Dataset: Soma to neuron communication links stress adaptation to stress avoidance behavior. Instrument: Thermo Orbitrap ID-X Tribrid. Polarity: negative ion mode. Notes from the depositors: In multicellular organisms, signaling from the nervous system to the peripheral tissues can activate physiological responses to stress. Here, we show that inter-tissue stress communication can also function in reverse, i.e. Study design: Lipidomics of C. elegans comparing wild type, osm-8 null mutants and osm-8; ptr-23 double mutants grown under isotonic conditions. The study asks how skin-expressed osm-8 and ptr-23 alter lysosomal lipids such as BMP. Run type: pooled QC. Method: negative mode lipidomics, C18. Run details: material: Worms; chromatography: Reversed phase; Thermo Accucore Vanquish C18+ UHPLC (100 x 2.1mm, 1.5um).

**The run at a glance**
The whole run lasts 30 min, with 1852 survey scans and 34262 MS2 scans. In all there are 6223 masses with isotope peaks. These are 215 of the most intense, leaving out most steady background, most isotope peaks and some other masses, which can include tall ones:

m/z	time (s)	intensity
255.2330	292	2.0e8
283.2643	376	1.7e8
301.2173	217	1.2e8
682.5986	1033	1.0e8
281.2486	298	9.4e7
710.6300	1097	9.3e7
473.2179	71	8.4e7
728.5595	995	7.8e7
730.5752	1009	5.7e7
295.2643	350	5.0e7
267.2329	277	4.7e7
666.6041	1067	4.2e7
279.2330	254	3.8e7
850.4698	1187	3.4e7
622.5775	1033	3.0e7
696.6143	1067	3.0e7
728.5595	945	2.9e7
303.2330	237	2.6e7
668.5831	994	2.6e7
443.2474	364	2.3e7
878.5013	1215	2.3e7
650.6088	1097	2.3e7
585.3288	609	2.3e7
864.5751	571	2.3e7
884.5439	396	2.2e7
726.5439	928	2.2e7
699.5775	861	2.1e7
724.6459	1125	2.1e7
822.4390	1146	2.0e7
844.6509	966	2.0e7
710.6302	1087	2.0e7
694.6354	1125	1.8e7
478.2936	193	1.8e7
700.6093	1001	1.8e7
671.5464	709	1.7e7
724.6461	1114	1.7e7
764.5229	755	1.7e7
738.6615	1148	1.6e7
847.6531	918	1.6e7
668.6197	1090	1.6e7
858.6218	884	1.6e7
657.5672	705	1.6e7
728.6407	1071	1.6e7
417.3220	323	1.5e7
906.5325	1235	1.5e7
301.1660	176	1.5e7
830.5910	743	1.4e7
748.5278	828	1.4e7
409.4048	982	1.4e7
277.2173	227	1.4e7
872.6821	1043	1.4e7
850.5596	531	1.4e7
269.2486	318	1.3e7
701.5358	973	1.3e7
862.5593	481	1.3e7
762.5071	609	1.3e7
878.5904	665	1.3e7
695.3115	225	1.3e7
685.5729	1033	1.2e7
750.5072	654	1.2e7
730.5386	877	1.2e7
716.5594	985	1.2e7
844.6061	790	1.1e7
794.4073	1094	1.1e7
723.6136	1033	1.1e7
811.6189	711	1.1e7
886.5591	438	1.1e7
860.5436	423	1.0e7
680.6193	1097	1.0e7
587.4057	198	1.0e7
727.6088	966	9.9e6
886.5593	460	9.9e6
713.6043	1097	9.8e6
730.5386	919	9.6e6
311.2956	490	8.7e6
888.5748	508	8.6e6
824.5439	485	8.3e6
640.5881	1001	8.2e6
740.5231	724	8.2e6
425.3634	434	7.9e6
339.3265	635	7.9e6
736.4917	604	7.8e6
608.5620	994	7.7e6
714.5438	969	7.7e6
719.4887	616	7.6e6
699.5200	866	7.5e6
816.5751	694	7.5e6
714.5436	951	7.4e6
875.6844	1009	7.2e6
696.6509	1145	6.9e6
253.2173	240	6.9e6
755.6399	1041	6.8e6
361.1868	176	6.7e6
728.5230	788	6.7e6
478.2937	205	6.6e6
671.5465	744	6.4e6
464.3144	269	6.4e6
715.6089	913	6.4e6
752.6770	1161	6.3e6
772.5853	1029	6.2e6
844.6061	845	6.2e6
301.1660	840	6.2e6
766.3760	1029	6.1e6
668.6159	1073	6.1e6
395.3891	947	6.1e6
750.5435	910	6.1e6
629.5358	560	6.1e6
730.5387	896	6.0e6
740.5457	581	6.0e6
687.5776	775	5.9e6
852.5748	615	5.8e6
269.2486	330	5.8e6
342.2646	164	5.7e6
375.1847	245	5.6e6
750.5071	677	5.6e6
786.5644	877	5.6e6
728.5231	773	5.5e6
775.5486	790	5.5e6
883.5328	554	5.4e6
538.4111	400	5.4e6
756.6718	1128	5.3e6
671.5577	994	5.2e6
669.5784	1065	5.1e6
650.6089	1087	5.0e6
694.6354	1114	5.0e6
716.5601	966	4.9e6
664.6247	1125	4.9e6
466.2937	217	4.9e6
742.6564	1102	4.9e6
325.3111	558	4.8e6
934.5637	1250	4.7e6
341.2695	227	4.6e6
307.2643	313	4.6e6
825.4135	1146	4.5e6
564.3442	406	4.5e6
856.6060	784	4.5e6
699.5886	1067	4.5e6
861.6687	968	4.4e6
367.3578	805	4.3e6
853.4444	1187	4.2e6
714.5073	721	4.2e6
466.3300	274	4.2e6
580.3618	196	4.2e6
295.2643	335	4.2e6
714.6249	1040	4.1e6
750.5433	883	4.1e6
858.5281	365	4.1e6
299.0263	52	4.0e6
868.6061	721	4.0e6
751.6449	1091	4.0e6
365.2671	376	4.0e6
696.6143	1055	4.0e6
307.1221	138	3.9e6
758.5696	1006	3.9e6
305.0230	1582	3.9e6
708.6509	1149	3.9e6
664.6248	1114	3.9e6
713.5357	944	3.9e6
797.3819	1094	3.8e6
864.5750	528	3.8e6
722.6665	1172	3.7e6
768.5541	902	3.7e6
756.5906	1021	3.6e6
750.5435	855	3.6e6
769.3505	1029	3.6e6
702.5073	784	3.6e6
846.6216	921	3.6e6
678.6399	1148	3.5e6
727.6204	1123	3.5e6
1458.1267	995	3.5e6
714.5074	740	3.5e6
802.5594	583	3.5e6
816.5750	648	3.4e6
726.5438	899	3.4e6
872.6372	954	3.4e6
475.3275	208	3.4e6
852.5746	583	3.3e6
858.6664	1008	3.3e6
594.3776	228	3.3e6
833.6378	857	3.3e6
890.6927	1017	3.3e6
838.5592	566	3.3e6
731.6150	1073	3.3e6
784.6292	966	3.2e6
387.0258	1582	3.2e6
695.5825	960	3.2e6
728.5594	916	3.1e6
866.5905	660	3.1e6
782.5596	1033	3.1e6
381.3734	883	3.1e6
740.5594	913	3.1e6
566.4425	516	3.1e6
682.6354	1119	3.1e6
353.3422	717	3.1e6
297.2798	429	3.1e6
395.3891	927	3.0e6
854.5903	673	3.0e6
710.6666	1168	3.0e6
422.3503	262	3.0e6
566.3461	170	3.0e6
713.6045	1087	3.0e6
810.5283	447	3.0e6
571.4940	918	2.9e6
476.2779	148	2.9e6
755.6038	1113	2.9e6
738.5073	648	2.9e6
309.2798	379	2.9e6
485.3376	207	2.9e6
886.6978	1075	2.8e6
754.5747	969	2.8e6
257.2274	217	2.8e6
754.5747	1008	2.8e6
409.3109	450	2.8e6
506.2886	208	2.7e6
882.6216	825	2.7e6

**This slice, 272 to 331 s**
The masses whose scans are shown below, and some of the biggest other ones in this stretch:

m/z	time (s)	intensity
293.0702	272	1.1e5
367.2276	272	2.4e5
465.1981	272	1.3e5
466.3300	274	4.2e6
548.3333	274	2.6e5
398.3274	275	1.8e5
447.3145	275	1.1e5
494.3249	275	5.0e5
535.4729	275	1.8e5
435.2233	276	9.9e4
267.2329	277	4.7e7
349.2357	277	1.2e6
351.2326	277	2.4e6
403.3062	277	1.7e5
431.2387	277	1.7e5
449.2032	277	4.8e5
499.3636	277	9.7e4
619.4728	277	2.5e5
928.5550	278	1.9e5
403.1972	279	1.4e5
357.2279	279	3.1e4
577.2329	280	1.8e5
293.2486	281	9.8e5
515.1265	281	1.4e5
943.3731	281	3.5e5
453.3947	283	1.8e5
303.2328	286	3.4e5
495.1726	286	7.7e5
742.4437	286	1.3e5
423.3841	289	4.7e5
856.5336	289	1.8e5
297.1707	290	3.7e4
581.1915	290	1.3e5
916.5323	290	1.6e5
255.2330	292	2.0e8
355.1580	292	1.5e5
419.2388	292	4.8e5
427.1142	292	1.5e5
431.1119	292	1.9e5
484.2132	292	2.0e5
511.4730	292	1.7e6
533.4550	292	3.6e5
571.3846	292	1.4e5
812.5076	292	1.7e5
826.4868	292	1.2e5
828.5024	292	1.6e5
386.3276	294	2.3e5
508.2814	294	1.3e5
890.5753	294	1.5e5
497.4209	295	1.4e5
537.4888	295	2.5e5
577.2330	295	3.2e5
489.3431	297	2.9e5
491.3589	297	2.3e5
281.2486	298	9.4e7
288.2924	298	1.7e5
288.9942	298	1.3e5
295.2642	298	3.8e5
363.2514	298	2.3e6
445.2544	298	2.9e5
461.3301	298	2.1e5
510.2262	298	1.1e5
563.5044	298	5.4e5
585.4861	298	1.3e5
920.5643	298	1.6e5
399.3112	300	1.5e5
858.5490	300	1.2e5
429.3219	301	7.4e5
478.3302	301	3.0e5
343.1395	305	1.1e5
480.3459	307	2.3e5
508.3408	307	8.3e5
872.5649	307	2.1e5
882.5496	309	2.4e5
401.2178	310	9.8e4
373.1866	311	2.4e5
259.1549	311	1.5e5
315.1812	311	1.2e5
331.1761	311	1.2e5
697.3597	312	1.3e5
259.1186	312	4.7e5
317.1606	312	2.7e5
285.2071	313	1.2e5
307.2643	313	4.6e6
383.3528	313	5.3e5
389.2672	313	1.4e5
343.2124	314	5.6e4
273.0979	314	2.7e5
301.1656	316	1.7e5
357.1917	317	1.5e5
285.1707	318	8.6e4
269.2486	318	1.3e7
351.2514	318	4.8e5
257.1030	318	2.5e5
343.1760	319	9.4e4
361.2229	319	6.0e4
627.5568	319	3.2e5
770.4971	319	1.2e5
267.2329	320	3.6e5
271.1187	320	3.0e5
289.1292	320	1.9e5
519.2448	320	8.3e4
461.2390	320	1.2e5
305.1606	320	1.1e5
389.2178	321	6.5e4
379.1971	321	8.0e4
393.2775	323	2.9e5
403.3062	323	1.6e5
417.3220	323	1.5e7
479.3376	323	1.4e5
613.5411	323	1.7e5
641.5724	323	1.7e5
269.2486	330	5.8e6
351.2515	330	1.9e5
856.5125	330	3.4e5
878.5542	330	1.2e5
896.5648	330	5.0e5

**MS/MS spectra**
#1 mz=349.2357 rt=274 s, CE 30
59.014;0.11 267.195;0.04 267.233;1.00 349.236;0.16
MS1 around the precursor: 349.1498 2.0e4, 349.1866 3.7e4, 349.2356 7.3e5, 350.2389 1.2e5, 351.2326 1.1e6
The ion is C19H34NaO4-. Another ion of the same compound would help confirm this.
Assigned peaks:
m/z 349.236 precursor
m/z 267.233 C17H31O2- (loss of C2H3NaO2)
m/z 59.014 C2H3O2-

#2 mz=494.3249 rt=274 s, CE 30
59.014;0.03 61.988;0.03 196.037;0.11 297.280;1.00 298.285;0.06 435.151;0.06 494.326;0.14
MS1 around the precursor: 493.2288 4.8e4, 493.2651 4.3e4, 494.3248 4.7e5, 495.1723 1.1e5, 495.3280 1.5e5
Level 3: LPE 19:0 | C24H50NO7P | [M-H]-.
Assigned peaks:
m/z 494.326 precursor
m/z 297.280 C19H37O2-
m/z 196.037 C5H11NO5P-

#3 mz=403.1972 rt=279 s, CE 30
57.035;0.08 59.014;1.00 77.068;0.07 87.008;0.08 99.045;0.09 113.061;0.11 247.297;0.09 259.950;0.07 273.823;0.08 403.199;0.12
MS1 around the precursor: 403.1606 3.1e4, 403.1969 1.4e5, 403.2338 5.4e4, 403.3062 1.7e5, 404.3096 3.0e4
Best ion formula, uncertain: C19H31O9-. The spectrum may be mixed.
Assigned peaks:
m/z 403.199 precursor
m/z 113.061 C6H9O2-
m/z 99.045 C5H7O2-
m/z 87.008 C3H3O3-
m/z 59.014 C2H3O2-
m/z 57.035 C3H5O-

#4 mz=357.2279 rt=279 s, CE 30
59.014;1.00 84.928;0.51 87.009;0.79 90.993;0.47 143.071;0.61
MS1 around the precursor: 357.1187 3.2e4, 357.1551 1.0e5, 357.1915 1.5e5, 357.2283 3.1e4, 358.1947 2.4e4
The ion is C19H33O6-.
Assigned peaks:
m/z 143.071 C7H11O3-
m/z 87.009 C3H3O3-
m/z 59.014 C2H3O2-

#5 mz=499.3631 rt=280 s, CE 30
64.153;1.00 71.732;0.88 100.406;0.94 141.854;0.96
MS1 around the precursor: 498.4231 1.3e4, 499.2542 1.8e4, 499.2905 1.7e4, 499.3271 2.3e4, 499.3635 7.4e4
The ion is C28H51O7-. This scan alone may not settle the call. Some main peaks are unassigned, so the spectrum may be mixed.

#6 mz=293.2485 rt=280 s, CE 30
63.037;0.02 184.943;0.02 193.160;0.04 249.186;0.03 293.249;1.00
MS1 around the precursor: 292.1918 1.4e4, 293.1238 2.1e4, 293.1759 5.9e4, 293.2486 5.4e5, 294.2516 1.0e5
The ion is C19H33O2-.
Assigned peaks:
m/z 293.249 precursor
m/z 249.186 C16H25O2- (loss of C3H8)
m/z 193.160 C13H21O-

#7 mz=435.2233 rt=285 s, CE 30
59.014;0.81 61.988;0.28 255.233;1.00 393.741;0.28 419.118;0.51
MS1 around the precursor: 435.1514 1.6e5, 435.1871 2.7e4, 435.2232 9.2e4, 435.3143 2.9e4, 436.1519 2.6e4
The ion is C20H35O10-. Another ion of the same compound would help confirm this.
Assigned peaks:
m/z 255.233 C16H31O2-
m/z 59.014 C2H3O2-

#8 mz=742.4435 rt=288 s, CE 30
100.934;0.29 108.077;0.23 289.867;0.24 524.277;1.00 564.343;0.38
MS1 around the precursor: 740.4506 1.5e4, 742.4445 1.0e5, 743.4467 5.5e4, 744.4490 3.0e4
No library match. Formula candidates: C36H70ClNO10P- 0.10.

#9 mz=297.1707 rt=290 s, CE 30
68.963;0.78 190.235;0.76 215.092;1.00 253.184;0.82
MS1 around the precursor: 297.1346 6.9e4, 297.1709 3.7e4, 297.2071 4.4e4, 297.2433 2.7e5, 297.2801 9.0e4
Best ion formula, uncertain: C16H25O5-. Another ion of the same compound would help confirm this. The spectrum may be mixed.

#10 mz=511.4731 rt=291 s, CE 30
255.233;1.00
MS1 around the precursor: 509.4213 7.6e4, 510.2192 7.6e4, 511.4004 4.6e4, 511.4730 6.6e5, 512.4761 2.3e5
The ion is C32H63O4-.
Assigned peaks:
m/z 255.233 C16H31O2-

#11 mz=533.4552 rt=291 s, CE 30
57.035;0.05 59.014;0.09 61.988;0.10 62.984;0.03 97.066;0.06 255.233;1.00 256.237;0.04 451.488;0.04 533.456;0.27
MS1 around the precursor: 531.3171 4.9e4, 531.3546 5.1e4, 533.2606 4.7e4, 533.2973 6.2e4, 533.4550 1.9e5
The ion is C32H62NaO4-. Another ion of the same compound would help confirm this.
Assigned peaks:
m/z 533.456 precursor
m/z 255.233 C16H31O2-
m/z 97.066 C6H9O-
m/z 59.014 C2H3O2-
m/z 57.035 C3H5O-

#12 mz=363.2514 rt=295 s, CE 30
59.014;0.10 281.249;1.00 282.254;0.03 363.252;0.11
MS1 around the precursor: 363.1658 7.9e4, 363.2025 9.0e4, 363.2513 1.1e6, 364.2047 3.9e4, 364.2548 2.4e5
The ion is C20H36NaO4-. Another ion of the same compound would help confirm this.
Assigned peaks:
m/z 363.252 precursor
m/z 281.249 C18H33O2- (loss of C2H3NaO2)
m/z 59.014 C2H3O2-

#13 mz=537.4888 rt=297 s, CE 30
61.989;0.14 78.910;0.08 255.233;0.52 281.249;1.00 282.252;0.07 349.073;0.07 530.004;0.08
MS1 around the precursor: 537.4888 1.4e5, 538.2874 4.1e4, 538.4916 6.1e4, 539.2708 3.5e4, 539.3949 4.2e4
The ion is C34H65O4-. Class: Fatty Acyls.
Assigned peaks:
m/z 281.249 C18H33O2-
m/z 255.233 C16H31O2-

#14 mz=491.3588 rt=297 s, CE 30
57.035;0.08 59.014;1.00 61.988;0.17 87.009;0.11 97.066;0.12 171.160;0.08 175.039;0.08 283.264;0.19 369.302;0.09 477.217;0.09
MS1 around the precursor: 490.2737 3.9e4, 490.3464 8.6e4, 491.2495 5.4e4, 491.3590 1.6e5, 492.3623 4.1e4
Formula only (level 4): ion C26H51O8-; adduct uncertain.
Assigned peaks:
m/z 369.302 C22H41O4-
m/z 283.264 C18H35O2-
m/z 97.066 C6H9O-
m/z 87.009 C3H3O3-
m/z 59.014 C2H3O2-
m/z 57.035 C3H5O-

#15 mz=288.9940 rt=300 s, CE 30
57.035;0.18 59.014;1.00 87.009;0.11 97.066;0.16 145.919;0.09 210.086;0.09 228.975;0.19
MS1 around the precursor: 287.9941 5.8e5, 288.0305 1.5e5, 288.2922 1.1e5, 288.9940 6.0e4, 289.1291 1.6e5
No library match. Formula candidates: C8H10BrN4O3- 0.41. The spectrum may be mixed.

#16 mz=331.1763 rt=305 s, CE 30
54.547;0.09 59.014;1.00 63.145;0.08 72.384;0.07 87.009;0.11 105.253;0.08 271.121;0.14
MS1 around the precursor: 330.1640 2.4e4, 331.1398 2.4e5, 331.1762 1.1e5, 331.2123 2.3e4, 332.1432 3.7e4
The ion is C16H27O7-. The spectrum may be mixed.
Assigned peaks:
m/z 87.009 C3H3O3-
m/z 59.014 C2H3O2-

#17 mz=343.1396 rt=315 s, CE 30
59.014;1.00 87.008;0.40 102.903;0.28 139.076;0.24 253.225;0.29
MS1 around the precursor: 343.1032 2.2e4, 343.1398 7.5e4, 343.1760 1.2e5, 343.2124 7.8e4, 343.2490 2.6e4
The ion is C16H23O8-.
Assigned peaks:
m/z 139.076 C8H11O2-
m/z 87.008 C3H3O3-
m/z 59.014 C2H3O2-

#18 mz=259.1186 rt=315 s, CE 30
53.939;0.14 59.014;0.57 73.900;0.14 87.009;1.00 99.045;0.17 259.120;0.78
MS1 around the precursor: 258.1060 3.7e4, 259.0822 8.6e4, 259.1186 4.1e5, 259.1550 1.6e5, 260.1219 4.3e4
The ion is C12H19O6-.
Possible structures for C12H20O6 [M-H]- (probability):
8-[(2S,4S)-2,4-dihydroxy-3-oxooxolan-2-yl]octanoic acid, O=C(O)CCCCCCCC1(O)OCC(O)C1=O, p=0.09
2,4-dihydroxy-2,4-dimethyl-3,5-dioxodecanoic acid, CCCCCC(=O)C(C)(O)C(=O)C(C)(O)C(=O)O, p=0.04
CC1CC(O)CCCC(O)C(=O)C(O)CC(=O)O1 (in silico), p=0.03
other, p=0.84
Assigned peaks:
m/z 259.120 precursor
m/z 99.045 C5H7O2-
m/z 87.009 C3H3O3-
m/z 59.014 C2H3O2-

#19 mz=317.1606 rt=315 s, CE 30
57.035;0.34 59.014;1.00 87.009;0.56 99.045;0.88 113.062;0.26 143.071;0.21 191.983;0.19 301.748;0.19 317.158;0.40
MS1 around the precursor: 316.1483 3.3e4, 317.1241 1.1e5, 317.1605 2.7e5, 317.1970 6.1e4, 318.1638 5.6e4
The ion is C15H25O7-.
Assigned peaks:
m/z 317.158 precursor
m/z 143.071 C7H11O3-
m/z 113.062 C6H9O2-
m/z 99.045 C5H7O2-
m/z 87.009 C3H3O3-
m/z 59.014 C2H3O2-
m/z 57.035 C3H5O-

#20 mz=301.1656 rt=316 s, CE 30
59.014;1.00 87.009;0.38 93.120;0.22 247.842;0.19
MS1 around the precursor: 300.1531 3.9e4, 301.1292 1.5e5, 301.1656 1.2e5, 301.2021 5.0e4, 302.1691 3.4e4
The ion is C15H25O6-.
Assigned peaks:
m/z 87.009 C3H3O3-
m/z 59.014 C2H3O2-

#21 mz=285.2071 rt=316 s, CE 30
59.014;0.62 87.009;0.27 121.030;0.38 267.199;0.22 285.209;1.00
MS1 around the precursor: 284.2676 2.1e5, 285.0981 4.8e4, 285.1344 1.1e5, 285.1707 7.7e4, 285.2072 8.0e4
The ion is C16H29O4-.
Assigned peaks:
m/z 285.209 precursor
m/z 121.030 C7H5O2-
m/z 87.009 C3H3O3-
m/z 59.014 C2H3O2-

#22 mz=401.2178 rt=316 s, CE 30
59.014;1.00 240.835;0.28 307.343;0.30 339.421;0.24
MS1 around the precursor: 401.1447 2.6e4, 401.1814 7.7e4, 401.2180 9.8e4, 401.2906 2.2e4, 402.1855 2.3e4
The ion is C20H33O8-.
Assigned peaks:
m/z 59.014 C2H3O2-

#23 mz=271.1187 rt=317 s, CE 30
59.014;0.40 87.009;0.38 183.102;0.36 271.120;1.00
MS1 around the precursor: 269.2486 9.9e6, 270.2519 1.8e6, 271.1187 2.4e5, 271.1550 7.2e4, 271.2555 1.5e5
The ion is C13H19O6-.
Assigned peaks:
m/z 271.120 precursor
m/z 87.009 C3H3O3-
m/z 59.014 C2H3O2-

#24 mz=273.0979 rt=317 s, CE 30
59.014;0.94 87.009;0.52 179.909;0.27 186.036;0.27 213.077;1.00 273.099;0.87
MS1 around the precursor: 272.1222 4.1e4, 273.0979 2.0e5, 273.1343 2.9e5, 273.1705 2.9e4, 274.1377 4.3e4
The ion is C12H17O7-.
Assigned peaks:
m/z 273.099 precursor
m/z 213.077 C10H13O5- (loss of C2H4O2)
m/z 87.009 C3H3O3-
m/z 59.014 C2H3O2-

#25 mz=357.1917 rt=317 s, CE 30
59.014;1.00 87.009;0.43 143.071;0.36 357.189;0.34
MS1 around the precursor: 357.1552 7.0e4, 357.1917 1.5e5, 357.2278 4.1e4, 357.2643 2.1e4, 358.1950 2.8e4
The ion is C18H29O7-.
Assigned peaks:
m/z 357.189 precursor
m/z 143.071 C7H11O3-
m/z 87.009 C3H3O3-
m/z 59.014 C2H3O2-

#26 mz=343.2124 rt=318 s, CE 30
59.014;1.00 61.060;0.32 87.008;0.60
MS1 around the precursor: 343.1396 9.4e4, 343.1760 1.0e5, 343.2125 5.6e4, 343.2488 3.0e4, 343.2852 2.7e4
The ion is C18H31O6-.
Assigned peaks:
m/z 87.008 C3H3O3-
m/z 59.014 C2H3O2-

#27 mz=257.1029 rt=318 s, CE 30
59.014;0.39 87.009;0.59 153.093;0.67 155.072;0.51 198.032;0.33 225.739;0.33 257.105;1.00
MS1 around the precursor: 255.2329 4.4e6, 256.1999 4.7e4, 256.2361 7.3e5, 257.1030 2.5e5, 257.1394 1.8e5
The ion is C12H17O6-.
Assigned peaks:
m/z 257.105 precursor
m/z 155.072 C8H11O3-
m/z 153.093 C9H13O2-
m/z 87.009 C3H3O3-
m/z 59.014 C2H3O2-

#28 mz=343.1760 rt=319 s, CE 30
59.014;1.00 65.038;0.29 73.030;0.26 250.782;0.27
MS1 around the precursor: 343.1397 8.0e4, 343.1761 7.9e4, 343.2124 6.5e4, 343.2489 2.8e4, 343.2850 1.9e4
The ion is C17H27O7-.
Assigned peaks:
m/z 73.030 C3H5O2-
m/z 59.014 C2H3O2-

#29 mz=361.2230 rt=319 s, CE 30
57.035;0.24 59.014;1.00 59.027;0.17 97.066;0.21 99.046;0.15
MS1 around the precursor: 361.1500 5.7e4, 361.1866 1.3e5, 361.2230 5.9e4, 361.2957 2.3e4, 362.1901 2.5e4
The ion is C18H33O7-.
Assigned peaks:
m/z 99.046 C5H7O2-
m/z 97.066 C6H9O-
m/z 59.014 C2H3O2-
m/z 57.035 C3H5O-

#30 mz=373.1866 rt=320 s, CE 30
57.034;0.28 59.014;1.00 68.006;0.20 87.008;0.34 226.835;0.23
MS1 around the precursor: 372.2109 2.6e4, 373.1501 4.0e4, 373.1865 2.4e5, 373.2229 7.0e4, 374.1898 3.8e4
The ion is C18H29O8-.
Assigned peaks:
m/z 87.008 C3H3O3-
m/z 59.014 C2H3O2-
m/z 57.034 C3H5O-

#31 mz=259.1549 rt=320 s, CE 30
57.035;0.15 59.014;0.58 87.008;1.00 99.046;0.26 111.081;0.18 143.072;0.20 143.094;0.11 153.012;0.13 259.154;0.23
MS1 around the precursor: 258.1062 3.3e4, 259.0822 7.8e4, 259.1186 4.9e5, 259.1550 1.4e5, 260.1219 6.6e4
The ion is C13H23O5-.
Assigned peaks:
m/z 259.154 precursor
m/z 143.072 C7H11O3-
m/z 111.081 C7H11O-
m/z 99.046 C5H7O2-
m/z 87.008 C3H3O3-
m/z 59.014 C2H3O2-
m/z 57.035 C3H5O-

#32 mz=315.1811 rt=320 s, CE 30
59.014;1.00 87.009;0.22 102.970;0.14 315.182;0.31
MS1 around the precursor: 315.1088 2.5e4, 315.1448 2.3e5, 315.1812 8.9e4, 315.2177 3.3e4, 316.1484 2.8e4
The ion is C16H27O6-.
Assigned peaks:
m/z 315.182 precursor
m/z 87.009 C3H3O3-
m/z 59.014 C2H3O2-

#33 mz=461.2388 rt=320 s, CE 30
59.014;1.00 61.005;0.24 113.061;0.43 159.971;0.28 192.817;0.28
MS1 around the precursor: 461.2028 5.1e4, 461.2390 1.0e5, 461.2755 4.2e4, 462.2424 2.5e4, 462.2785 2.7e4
The ion is C22H37O10-.
Assigned peaks:
m/z 113.061 C6H9O2-
m/z 59.014 C2H3O2-

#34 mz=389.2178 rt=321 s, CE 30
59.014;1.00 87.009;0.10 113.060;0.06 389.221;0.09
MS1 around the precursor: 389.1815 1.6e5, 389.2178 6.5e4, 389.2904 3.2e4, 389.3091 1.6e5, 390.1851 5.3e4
The ion is C19H33O8-.
Assigned peaks:
m/z 389.221 precursor
m/z 113.060 C6H9O2-
m/z 87.009 C3H3O3-
m/z 59.014 C2H3O2-

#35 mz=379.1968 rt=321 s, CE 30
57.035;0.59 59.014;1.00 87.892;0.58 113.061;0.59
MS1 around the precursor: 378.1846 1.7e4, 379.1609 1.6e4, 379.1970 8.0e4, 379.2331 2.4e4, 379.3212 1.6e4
The ion is C17H31O9-.
Assigned peaks:
m/z 113.061 C6H9O2-
m/z 59.014 C2H3O2-
m/z 57.035 C3H5O-

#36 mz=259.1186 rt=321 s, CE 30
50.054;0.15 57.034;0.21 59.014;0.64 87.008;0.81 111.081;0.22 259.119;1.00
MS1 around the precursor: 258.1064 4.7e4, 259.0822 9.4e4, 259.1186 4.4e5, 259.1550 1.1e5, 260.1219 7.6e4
The ion is C12H19O6-.
Assigned peaks:
m/z 259.119 precursor
m/z 111.081 C7H11O-
m/z 87.008 C3H3O3-
m/z 59.014 C2H3O2-
m/z 57.034 C3H5O-

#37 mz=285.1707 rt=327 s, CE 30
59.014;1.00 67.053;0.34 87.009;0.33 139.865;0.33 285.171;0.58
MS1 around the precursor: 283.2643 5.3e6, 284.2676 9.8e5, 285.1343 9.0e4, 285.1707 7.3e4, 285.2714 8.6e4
Best ion formula, uncertain: C15H25O5-. The spectrum may be mixed.
Assigned peaks:
m/z 285.171 precursor
m/z 87.009 C3H3O3-
m/z 59.014 C2H3O2-

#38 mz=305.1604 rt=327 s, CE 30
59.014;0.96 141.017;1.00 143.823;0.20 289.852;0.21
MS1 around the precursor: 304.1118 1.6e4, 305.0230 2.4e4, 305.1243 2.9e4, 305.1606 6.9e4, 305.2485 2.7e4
The ion is C14H25O7-. Another ion of the same compound would help confirm this. Some main peaks are unassigned, so the spectrum may be mixed. The spectrum may be mixed.

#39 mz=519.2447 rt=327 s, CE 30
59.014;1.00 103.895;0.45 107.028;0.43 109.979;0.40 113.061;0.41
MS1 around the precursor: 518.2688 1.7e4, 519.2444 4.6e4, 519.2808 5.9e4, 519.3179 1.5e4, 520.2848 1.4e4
Best ion formula, uncertain: C24H39O12-. Another ion of the same compound would help confirm this. The spectrum may be mixed.
Assigned peaks:
m/z 113.061 C6H9O2-
m/z 59.014 C2H3O2-

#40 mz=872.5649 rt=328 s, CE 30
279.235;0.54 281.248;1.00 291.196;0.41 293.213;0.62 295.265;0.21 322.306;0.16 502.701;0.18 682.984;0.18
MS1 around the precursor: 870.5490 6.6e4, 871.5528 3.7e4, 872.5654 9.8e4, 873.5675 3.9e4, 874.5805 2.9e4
Best ion formula, uncertain: C46H83NO12P-.

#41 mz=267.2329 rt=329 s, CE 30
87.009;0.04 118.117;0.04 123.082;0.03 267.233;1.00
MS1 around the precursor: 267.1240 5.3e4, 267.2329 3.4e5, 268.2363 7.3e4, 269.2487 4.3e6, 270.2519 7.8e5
Best ion formula, uncertain: C17H31O2-. Another ion of the same compound would help confirm this.

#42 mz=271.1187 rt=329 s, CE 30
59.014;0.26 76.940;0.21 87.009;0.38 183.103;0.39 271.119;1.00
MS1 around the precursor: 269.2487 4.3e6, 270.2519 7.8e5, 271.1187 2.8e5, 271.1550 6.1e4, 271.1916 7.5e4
Best ion formula, uncertain: C13H19O6-.
Assigned peaks:
m/z 271.119 precursor
m/z 183.103 C10H15O3- (loss of C3H4O3)
m/z 87.009 C3H3O3-
m/z 59.014 C2H3O2-

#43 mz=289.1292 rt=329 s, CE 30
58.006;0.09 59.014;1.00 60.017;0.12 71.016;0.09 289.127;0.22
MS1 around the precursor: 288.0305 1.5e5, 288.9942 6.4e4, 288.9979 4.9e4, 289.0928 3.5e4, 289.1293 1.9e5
Ion C13H21O7-, likely [M-H]- of C13H22O7; structure open. The spectrum may be mixed.
Possible structures for C13H22O7 [M-H]- (probability):
CC1=CC(O)C(OC2OC(CO)C(O)C(O)C2O)CC1, p=0.07
(6-acetyloxy-3,7-dihydroxy-5,5-dimethyloxocan-4-yl) acetate, CC(=O)OC1C(O)COCC(O)C(OC(C)=O)C1(C)C, p=0.03
other, p=0.90
Assigned peaks:
m/z 289.127 precursor
m/z 59.014 C2H3O2-

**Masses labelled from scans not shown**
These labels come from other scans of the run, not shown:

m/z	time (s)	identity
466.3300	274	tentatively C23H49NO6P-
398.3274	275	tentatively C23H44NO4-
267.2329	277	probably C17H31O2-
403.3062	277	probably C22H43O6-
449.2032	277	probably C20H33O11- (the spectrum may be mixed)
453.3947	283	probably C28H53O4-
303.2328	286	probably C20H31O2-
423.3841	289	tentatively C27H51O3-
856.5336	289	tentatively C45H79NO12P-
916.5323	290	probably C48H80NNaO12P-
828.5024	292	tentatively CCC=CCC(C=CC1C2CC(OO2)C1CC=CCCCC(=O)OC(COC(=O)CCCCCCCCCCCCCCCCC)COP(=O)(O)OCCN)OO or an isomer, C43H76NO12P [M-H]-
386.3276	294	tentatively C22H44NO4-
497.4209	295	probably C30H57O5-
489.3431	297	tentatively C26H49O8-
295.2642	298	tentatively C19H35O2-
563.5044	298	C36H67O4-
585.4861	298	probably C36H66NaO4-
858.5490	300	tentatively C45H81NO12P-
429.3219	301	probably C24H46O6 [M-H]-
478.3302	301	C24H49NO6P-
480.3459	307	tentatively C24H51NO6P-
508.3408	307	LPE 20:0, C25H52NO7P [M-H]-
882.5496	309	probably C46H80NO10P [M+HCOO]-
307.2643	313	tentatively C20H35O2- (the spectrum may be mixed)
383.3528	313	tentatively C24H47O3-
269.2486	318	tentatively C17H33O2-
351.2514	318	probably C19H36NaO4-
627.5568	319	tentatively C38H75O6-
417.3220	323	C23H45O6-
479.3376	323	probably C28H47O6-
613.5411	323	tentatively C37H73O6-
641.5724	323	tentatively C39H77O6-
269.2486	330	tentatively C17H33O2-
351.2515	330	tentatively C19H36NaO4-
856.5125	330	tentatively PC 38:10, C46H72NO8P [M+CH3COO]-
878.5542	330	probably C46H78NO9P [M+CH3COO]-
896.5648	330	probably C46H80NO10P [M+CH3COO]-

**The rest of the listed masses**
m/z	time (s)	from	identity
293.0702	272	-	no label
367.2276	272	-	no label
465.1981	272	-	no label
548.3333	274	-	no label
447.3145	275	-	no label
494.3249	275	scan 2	LPE 19:0, C24H50NO7P [M-H]-
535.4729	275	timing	probably [2M-H]- of the molecule that gives 267.2329 (C17H32O2)
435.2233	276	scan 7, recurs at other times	probably C20H35O10- (perhaps background, or a peak's tail)
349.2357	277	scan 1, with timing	probably [M-H+CH3COONa]- of the molecule that gives 267.2329 (C17H32O2)
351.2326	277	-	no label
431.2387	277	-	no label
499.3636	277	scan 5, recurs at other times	probably C28H51O7- (the spectrum may be mixed) (perhaps background, or a peak's tail)
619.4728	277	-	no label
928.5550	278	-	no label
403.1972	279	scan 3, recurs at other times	tentatively C19H31O9- (the spectrum may be mixed) (perhaps background, or a peak's tail)
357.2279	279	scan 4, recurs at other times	C19H33O6- (perhaps background, or a peak's tail)
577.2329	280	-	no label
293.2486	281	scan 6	C19H33O2-
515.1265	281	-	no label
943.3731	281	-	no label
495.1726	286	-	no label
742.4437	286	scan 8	no label
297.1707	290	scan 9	tentatively C16H25O5- (the spectrum may be mixed)
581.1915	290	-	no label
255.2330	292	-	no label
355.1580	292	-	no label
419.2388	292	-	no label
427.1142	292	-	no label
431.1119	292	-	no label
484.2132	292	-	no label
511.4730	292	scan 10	C32H63O4-
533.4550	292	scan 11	probably C32H62NaO4-
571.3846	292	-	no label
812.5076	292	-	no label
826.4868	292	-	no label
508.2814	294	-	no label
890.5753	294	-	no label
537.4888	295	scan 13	C34H65O4-
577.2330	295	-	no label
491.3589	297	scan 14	C26H51O8-
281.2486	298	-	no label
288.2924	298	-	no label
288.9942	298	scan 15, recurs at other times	no label (perhaps background, or a peak's tail)
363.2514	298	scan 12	probably C20H36NaO4-
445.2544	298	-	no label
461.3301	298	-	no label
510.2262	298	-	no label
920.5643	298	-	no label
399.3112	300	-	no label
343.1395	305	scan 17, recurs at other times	C16H23O8- (perhaps background, or a peak's tail)
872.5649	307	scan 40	tentatively C46H83NO12P-
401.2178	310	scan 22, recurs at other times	C20H33O8- (perhaps background, or a peak's tail)
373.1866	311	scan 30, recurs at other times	C18H29O8- (perhaps background, or a peak's tail)
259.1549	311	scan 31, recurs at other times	C13H23O5- (perhaps background, or a peak's tail)
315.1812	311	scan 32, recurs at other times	C16H27O6- (perhaps background, or a peak's tail)
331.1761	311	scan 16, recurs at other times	C16H27O7- (the spectrum may be mixed) (perhaps background, or a peak's tail)
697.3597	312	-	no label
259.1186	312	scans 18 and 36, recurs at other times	C12H19O6- (perhaps background, or a peak's tail)
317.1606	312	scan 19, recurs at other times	C15H25O7- (perhaps background, or a peak's tail)
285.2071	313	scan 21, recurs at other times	C16H29O4- (perhaps background, or a peak's tail)
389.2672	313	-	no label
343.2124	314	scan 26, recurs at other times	C18H31O6- (perhaps background, or a peak's tail)
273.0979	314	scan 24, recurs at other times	C12H17O7- (perhaps background, or a peak's tail)
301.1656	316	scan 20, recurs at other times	C15H25O6- (perhaps background, or a peak's tail)
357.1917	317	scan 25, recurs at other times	C18H29O7- (perhaps background, or a peak's tail)
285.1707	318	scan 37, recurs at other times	tentatively C15H25O5- (the spectrum may be mixed) (perhaps background, or a peak's tail)
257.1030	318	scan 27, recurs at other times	C12H17O6- (perhaps background, or a peak's tail)
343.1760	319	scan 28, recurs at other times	C17H27O7- (perhaps background, or a peak's tail)
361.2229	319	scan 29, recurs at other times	C18H33O7- (perhaps background, or a peak's tail)
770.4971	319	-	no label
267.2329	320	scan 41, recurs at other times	tentatively C17H31O2- (perhaps background, or a peak's tail)
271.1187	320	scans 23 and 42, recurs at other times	C13H19O6- (perhaps background, or a peak's tail)
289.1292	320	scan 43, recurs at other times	probably C13H22O7 [M-H]- (the spectrum may be mixed) (perhaps background, or a peak's tail)
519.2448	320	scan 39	tentatively C24H39O12- (the spectrum may be mixed)
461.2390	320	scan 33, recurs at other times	C22H37O10- (perhaps background, or a peak's tail)
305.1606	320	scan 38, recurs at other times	probably C14H25O7- (the spectrum may be mixed) (perhaps background, or a peak's tail)
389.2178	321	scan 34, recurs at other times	C19H33O8- (perhaps background, or a peak's tail)
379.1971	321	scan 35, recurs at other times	C17H31O9- (perhaps background, or a peak's tail)
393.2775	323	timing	probably [M+Cl]- of the molecule that gives 417.3220 (C21H42O4)
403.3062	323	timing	probably [M+HCOO]- of the molecule that gives 417.3220 (C21H42O4)

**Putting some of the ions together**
- At 277 s, 3 masses probably come from one molecule, C17H32O2: 267.2329 [M-H]-, 349.2357 [M-H+CH3COONa]- and 535.4729 [2M-H]-.
- At 323 s, 3 masses probably come from one molecule, C21H42O4: 417.3220 [M+CH3COO]-, 403.3062 [M+HCOO]- and 393.2775 [M+Cl]-.